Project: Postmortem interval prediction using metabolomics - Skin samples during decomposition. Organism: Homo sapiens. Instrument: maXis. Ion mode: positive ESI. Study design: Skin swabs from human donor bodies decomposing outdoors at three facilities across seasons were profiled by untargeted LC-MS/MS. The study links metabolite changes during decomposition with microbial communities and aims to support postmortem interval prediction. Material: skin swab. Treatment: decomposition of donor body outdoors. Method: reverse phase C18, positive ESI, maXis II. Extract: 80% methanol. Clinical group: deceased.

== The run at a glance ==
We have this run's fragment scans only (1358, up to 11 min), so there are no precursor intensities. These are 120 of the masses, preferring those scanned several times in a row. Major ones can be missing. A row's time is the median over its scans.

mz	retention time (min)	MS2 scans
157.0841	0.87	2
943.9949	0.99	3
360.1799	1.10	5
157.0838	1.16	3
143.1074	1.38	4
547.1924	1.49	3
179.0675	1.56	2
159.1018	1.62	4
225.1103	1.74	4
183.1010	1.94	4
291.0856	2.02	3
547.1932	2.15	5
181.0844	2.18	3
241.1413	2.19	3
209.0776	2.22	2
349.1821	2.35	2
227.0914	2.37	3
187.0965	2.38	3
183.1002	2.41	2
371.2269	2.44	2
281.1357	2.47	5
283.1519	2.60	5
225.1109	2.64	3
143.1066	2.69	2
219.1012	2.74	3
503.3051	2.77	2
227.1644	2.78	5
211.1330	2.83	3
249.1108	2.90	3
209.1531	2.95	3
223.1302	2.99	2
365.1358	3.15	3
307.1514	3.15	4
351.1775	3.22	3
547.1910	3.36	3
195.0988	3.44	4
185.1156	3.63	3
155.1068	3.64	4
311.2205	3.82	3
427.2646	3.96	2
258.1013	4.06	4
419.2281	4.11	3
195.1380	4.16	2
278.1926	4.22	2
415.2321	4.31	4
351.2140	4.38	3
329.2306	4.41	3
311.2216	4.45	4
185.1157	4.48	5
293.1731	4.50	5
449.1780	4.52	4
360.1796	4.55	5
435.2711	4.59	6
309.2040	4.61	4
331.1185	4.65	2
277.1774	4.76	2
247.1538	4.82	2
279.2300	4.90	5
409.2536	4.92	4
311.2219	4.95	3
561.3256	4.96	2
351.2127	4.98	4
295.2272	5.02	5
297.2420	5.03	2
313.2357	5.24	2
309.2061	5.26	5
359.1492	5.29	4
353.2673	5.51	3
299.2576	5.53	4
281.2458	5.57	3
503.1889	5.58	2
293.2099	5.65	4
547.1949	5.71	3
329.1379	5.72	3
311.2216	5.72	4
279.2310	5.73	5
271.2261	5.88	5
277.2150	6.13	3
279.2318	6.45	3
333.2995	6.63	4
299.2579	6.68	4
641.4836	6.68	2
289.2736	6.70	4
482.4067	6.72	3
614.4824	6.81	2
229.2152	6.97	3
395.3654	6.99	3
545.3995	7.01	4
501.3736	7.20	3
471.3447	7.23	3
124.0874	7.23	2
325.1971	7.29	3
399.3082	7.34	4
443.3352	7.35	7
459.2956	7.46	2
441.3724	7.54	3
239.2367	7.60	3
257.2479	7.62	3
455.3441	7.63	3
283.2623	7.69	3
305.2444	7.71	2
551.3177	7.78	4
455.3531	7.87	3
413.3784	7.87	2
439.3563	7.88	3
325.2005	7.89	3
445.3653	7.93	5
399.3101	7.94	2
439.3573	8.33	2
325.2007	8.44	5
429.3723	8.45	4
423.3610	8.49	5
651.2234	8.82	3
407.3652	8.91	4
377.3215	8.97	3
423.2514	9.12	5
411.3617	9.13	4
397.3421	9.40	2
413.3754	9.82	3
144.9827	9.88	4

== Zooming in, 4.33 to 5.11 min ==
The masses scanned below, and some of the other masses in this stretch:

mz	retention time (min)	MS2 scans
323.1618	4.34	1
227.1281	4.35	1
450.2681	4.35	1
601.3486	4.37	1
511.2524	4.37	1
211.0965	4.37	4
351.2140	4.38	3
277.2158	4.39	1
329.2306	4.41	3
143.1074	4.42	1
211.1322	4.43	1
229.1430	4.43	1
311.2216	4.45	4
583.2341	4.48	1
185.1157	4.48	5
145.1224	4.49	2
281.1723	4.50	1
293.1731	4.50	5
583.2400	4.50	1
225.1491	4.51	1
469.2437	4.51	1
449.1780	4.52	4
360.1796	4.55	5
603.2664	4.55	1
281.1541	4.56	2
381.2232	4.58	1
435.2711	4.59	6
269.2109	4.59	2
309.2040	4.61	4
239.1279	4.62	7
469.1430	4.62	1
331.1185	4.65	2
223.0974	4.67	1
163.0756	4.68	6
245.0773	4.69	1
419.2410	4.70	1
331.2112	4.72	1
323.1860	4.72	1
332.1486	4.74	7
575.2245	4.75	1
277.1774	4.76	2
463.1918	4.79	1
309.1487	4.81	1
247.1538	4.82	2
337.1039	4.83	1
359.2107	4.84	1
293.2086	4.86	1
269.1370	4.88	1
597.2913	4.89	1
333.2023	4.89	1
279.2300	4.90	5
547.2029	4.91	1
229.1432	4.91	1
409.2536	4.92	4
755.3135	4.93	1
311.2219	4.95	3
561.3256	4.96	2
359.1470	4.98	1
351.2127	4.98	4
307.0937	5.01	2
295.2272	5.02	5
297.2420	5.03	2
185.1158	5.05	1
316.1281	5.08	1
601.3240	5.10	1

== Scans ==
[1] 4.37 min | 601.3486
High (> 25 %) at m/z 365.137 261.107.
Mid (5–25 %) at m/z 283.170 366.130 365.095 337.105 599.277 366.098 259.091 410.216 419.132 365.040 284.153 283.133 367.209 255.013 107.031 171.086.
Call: Tentative composition C38H49O6+. A better scan would help confirm this.
Peak formulas, by exact mass: 283.133 = C18H19O3+; 283.170 = C19H23O2+; 337.105 = C20H17O5+; 365.137 = C22H21O5+

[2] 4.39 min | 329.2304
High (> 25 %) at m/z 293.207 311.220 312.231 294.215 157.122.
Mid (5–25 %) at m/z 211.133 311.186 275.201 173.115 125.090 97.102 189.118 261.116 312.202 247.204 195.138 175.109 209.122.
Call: Composition C18H33O5+; not identified further. A better scan would help confirm this.

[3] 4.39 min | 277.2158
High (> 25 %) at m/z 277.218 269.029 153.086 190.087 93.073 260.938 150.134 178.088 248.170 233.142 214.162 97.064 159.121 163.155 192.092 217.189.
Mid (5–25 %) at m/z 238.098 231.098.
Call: Tentative composition C18H29O2+. A better scan would help confirm this. Some main peaks are unassigned, so the spectrum may be mixed.

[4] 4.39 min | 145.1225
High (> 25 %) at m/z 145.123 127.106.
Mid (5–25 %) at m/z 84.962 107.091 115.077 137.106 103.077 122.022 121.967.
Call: Tentative composition C8H17O2+.

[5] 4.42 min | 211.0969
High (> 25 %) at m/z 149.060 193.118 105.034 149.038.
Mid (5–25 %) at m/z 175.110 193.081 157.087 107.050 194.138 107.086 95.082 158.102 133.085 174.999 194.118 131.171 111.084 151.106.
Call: Tentative composition C11H15O4+.
Chance of each structure for C11H14O4 [M+H]+: 2-(2-Hydroxyethoxy)ethyl benzoate, O=C(OCCOCCO)c1ccccc1, p=0.20; other, p=0.80
Peak formulas, by exact mass: 105.034 = C7H5O+; 107.050 = C7H7O+; 107.086 = C8H11+; 149.060 = C9H9O2+ (C2H6O2 lost); 157.087 = C8H13O3+ (C3H2O lost)

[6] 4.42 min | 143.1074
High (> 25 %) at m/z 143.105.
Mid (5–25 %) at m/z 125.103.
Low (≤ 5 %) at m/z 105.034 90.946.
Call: Tentative composition C8H15O2+. A better scan would help confirm this.

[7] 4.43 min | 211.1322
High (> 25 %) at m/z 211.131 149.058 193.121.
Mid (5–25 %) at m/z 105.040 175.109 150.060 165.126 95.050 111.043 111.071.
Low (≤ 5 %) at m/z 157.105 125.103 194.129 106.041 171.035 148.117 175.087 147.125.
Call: Tentative composition C12H19O3+.

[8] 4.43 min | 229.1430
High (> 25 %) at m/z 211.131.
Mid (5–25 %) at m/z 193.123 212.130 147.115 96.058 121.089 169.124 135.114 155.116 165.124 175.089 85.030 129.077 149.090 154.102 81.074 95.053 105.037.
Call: Tentative composition C12H21O4+.
Peak formulas, by exact mass: 85.030 = C4H5O2+; 147.115 = C11H15+; 169.124 = C10H17O2+ (C2H4O2 lost); 193.123 = C12H17O2+ (2 H2O lost); 211.131 = C12H19O3+ (H2O lost)

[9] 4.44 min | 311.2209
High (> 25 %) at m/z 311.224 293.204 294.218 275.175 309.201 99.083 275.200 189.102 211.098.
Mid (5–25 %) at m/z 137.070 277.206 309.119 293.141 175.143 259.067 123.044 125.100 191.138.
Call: Composition C18H31O4+; not identified further. A better scan would help confirm this. Some main peaks are unassigned, so the spectrum may be mixed.

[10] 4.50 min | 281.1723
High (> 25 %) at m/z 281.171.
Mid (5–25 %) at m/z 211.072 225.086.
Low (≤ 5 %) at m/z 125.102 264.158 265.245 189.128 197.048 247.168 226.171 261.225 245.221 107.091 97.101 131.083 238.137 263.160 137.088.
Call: Fragments with one fitting formula: 97.101 C7H13+.

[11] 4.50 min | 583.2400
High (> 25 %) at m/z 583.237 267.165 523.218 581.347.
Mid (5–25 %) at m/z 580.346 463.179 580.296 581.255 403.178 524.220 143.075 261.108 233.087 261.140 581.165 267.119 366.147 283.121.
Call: Neutral losses: C2H4O2 to 523.218, C6H12O6 to 403.178.

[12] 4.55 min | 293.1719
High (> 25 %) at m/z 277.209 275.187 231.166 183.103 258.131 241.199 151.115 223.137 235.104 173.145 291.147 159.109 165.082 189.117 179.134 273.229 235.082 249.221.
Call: Tentative composition C17H25O4+. A better scan would help confirm this. Some main peaks are unassigned, so the spectrum may be mixed.

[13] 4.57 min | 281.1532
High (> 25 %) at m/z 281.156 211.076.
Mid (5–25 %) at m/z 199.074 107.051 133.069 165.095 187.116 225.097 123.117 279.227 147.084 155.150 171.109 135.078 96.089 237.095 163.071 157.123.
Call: Tentative composition C19H21O2+.

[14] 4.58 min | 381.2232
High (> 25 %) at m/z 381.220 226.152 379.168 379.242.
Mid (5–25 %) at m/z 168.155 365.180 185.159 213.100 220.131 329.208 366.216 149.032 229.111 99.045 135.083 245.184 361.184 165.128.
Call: Unknown.

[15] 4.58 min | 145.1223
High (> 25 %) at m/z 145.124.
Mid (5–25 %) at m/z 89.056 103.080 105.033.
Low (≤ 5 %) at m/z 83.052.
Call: Composition C8H17O2+; not identified further. A better scan would help confirm this.

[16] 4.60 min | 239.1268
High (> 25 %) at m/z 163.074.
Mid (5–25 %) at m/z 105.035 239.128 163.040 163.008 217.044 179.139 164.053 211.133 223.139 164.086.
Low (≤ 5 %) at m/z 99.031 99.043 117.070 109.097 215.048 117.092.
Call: Ion C13H19O4+, likely [M+H]+ of C13H18O4; structure open. Class: Benzene and substituted derivatives. A better scan would help confirm this.
Chance of each structure for C13H18O4 [M+H]+: 1-(2-hydroxypropoxy)propan-2-yl benzoate, CC(O)COCC(C)OC(=O)c1ccccc1, p=0.17; 1-(1-hydroxypropan-2-yloxy)propan-2-yl benzoate, CC(CO)OCC(C)OC(=O)c1ccccc1, p=0.08; 2-(2-hydroxypropoxy)propyl benzoate, CC(O)COC(C)COC(=O)c1ccccc1, p=0.08; 3-(3-hydroxypropoxy)propyl benzoate, O=C(OCCCOCCCO)c1ccccc1, p=0.05; 2-(1-hydroxypropan-2-yloxy)propyl benzoate, CC(CO)OC(C)COC(=O)c1ccccc1, p=0.04; other, p=0.58
Peak formulas, by exact mass: 99.043 = C5H7O2+; 105.035 = C7H5O+; 117.070 = C9H9+; 163.074 = C10H11O2+ (C3H8O2 lost); 211.133 = C12H19O3+ (CO lost); 239.128 = precursor

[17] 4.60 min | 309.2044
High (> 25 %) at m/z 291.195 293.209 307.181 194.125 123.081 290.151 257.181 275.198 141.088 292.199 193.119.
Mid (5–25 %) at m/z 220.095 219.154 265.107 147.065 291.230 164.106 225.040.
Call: Neutral losses: H2O to 291.195.

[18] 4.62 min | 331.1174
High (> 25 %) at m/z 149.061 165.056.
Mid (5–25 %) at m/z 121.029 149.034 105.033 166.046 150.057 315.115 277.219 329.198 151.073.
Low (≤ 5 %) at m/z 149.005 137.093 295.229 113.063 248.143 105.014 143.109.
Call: Ion C18H19O6+, likely [M+H]+ of C18H18O6; structure open.
Chance of each structure for C18H18O6 [M+H]+: [4-(2-hydroxyethoxycarbonyl)phenyl] 4-ethoxybenzoate, CCOc1ccc(C(=O)Oc2ccc(C(=O)OCCO)cc2)cc1, p=0.19; other, p=0.81
Peak formulas, by exact mass: 105.033 = C7H5O+; 121.029 = C7H5O2+; 149.061 = C9H9O2+; 165.056 = C9H9O3+

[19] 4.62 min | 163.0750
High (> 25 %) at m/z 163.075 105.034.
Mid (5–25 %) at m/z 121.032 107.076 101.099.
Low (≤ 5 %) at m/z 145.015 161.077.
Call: Composition C10H11O2+; not identified further. A better scan would help confirm this.

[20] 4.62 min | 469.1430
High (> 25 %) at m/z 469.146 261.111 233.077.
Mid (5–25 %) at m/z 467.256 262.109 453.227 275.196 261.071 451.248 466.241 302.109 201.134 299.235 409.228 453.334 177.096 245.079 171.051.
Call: Tentative composition C23H26NaO9+. This ion alone may not settle the call.

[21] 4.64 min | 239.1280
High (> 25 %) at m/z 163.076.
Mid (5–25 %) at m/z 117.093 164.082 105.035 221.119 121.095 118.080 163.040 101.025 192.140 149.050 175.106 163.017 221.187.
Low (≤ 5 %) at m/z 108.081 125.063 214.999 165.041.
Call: Ion C13H19O4+, likely [M+H]+ of C13H18O4; structure open. Class: Benzene and substituted derivatives. A better scan would help confirm this.
Chance of each structure for C13H18O4 [M+H]+: 1-(2-hydroxypropoxy)propan-2-yl benzoate, CC(O)COCC(C)OC(=O)c1ccccc1, p=0.29; 1-(1-hydroxypropan-2-yloxy)propan-2-yl benzoate, CC(CO)OCC(C)OC(=O)c1ccccc1, p=0.06; other, p=0.65
Peak formulas, by exact mass: 105.035 = C7H5O+; 163.076 = C10H11O2+ (C3H8O2 lost); 221.119 = C13H17O3+ (H2O lost)

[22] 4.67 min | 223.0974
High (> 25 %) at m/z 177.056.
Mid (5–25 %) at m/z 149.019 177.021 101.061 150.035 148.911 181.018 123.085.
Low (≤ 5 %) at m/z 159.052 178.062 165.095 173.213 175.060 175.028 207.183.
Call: Likely Diethyl phthalate, CCOC(=O)c1ccccc1C(=O)OCC (C12H14O4, [M+H]+).
Chance of each structure for C12H14O4 [M+H]+: Diethyl phthalate, CCOC(=O)c1ccccc1C(=O)OCC, p=0.70; 2,2-diethoxy-1-benzofuran-3-one, CCOC1(OCC)Oc2ccccc2C1=O, p=0.06; other, p=0.24
Peak formulas, by exact mass: 101.061 = C5H9O2+; 177.056 = C10H9O3+ (C2H6O lost)

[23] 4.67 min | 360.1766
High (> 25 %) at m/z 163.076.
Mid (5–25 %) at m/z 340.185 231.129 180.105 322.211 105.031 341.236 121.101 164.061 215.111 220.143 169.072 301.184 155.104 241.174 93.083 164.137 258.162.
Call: Tentative composition C20H26NO5+. A better scan would help confirm this.
Peak formulas, by exact mass: 121.101 = C9H13+; 163.076 = C10H11O2+

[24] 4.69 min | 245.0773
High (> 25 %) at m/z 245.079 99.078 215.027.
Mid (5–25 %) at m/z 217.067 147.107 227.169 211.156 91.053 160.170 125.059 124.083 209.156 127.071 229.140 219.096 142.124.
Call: Tentative composition C12H14NaO4+. This ion alone may not settle the call. Some main peaks are unassigned, so the spectrum may be mixed.

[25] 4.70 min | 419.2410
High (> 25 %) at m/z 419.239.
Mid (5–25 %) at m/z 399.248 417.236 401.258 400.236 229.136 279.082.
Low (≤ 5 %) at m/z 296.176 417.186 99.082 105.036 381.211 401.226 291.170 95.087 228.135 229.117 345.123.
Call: Fragments with one fitting formula: 99.082 C6H11O+, 95.087 C7H11+.

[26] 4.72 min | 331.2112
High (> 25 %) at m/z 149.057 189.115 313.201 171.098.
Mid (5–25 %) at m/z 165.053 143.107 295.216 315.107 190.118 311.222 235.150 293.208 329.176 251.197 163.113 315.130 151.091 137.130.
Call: Composition C17H31O6+; not identified further. A better scan would help confirm this. Some main peaks are unassigned, so the spectrum may be mixed.

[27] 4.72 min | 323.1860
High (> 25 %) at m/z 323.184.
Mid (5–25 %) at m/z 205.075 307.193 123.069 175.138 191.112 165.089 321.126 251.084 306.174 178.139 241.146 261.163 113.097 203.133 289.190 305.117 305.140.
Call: Tentative composition C18H27O5+. A better scan would help confirm this.

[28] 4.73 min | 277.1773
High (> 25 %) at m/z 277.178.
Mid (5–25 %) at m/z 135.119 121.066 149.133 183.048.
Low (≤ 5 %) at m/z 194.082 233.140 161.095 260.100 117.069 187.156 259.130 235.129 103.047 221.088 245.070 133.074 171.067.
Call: Tentative composition C15H26NaO3+. A better scan would help confirm this.

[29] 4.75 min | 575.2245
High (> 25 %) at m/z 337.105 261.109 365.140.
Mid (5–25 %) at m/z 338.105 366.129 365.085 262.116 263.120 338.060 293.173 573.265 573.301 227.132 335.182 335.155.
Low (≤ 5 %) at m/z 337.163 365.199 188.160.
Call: Ion C31H36NaO9+, likely [M+Na]+ of C31H36O9; structure open. A better scan would help confirm this.
Peak formulas, by exact mass: 261.109 = C13H18NaO4+; 365.199 = C20H29O6+

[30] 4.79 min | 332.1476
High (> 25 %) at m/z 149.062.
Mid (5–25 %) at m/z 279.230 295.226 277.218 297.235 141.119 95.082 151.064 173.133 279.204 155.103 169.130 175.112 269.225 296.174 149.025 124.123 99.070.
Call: Tentative composition C18H22NO5+. A better scan would help confirm this. Some main peaks are unassigned, so the spectrum may be mixed.

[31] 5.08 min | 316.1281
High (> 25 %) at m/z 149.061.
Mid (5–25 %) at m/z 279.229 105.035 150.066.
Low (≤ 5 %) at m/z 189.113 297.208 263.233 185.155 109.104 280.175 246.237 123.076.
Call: Ranked ion formulas (unconfirmed): C16H18N3O4+, score 0.40.

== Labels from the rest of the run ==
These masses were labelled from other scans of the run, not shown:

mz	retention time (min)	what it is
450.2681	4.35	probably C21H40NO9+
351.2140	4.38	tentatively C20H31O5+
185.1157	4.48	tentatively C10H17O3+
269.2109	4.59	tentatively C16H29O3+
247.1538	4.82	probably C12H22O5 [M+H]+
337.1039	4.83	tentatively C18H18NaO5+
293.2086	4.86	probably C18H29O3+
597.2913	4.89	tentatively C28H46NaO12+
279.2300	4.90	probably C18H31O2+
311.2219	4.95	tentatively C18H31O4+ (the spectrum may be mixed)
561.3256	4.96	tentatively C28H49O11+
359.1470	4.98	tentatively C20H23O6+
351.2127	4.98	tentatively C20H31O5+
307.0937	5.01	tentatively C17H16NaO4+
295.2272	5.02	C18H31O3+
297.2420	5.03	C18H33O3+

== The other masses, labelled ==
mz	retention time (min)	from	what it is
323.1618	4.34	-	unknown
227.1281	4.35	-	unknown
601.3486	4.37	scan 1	tentatively C38H49O6+
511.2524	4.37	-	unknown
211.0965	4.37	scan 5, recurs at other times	tentatively C11H15O4+ (perhaps background, or a peak's tail)
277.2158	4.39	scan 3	tentatively C18H29O2+ (the spectrum may be mixed)
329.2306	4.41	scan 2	probably C18H33O5+
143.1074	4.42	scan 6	tentatively C8H15O2+
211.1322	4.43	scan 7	tentatively C12H19O3+
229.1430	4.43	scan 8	tentatively C12H21O4+
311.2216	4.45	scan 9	probably C18H31O4+ (the spectrum may be mixed)
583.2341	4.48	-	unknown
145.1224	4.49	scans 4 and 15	tentatively C8H17O2+
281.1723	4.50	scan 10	unknown
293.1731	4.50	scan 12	tentatively C17H25O4+ (the spectrum may be mixed)
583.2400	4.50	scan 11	unknown
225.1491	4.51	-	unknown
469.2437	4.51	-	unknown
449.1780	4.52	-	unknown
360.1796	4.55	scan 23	tentatively C20H26NO5+
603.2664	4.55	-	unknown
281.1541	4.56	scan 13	tentatively C19H21O2+
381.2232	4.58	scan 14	unknown
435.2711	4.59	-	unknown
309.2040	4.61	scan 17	unknown
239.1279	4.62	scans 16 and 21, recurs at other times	probably C13H18O4 [M+H]+ (perhaps background, or a peak's tail)
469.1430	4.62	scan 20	tentatively C23H26NaO9+
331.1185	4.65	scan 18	probably C18H18O6 [M+H]+
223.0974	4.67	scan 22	likely Diethyl phthalate, C12H14O4 [M+H]+, usually a lab contaminant
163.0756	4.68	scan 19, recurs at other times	probably C10H11O2+ (perhaps background, or a peak's tail)
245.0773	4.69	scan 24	tentatively C12H14NaO4+ (the spectrum may be mixed)
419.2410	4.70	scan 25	unknown
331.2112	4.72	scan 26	probably C17H31O6+ (the spectrum may be mixed)
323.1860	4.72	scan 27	tentatively C18H27O5+
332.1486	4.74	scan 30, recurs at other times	tentatively C18H22NO5+ (the spectrum may be mixed) (perhaps background, or a peak's tail)
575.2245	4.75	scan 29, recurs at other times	probably C31H36O9 [M+Na]+ (perhaps background, or a peak's tail)
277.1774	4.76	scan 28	tentatively C15H26NaO3+
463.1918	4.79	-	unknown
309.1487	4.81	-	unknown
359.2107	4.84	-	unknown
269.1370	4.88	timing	probably [M+Na]+ of the molecule that gives 247.1538 (C12H22O5)
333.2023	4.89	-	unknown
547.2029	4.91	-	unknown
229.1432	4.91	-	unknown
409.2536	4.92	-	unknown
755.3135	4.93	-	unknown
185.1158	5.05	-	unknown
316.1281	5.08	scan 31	unknown
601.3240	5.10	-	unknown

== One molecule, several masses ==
- At 4.82 min, 2 masses probably come from one molecule, C12H22O5: 247.1538 [M+H]+ and 269.1370 [M+Na]+.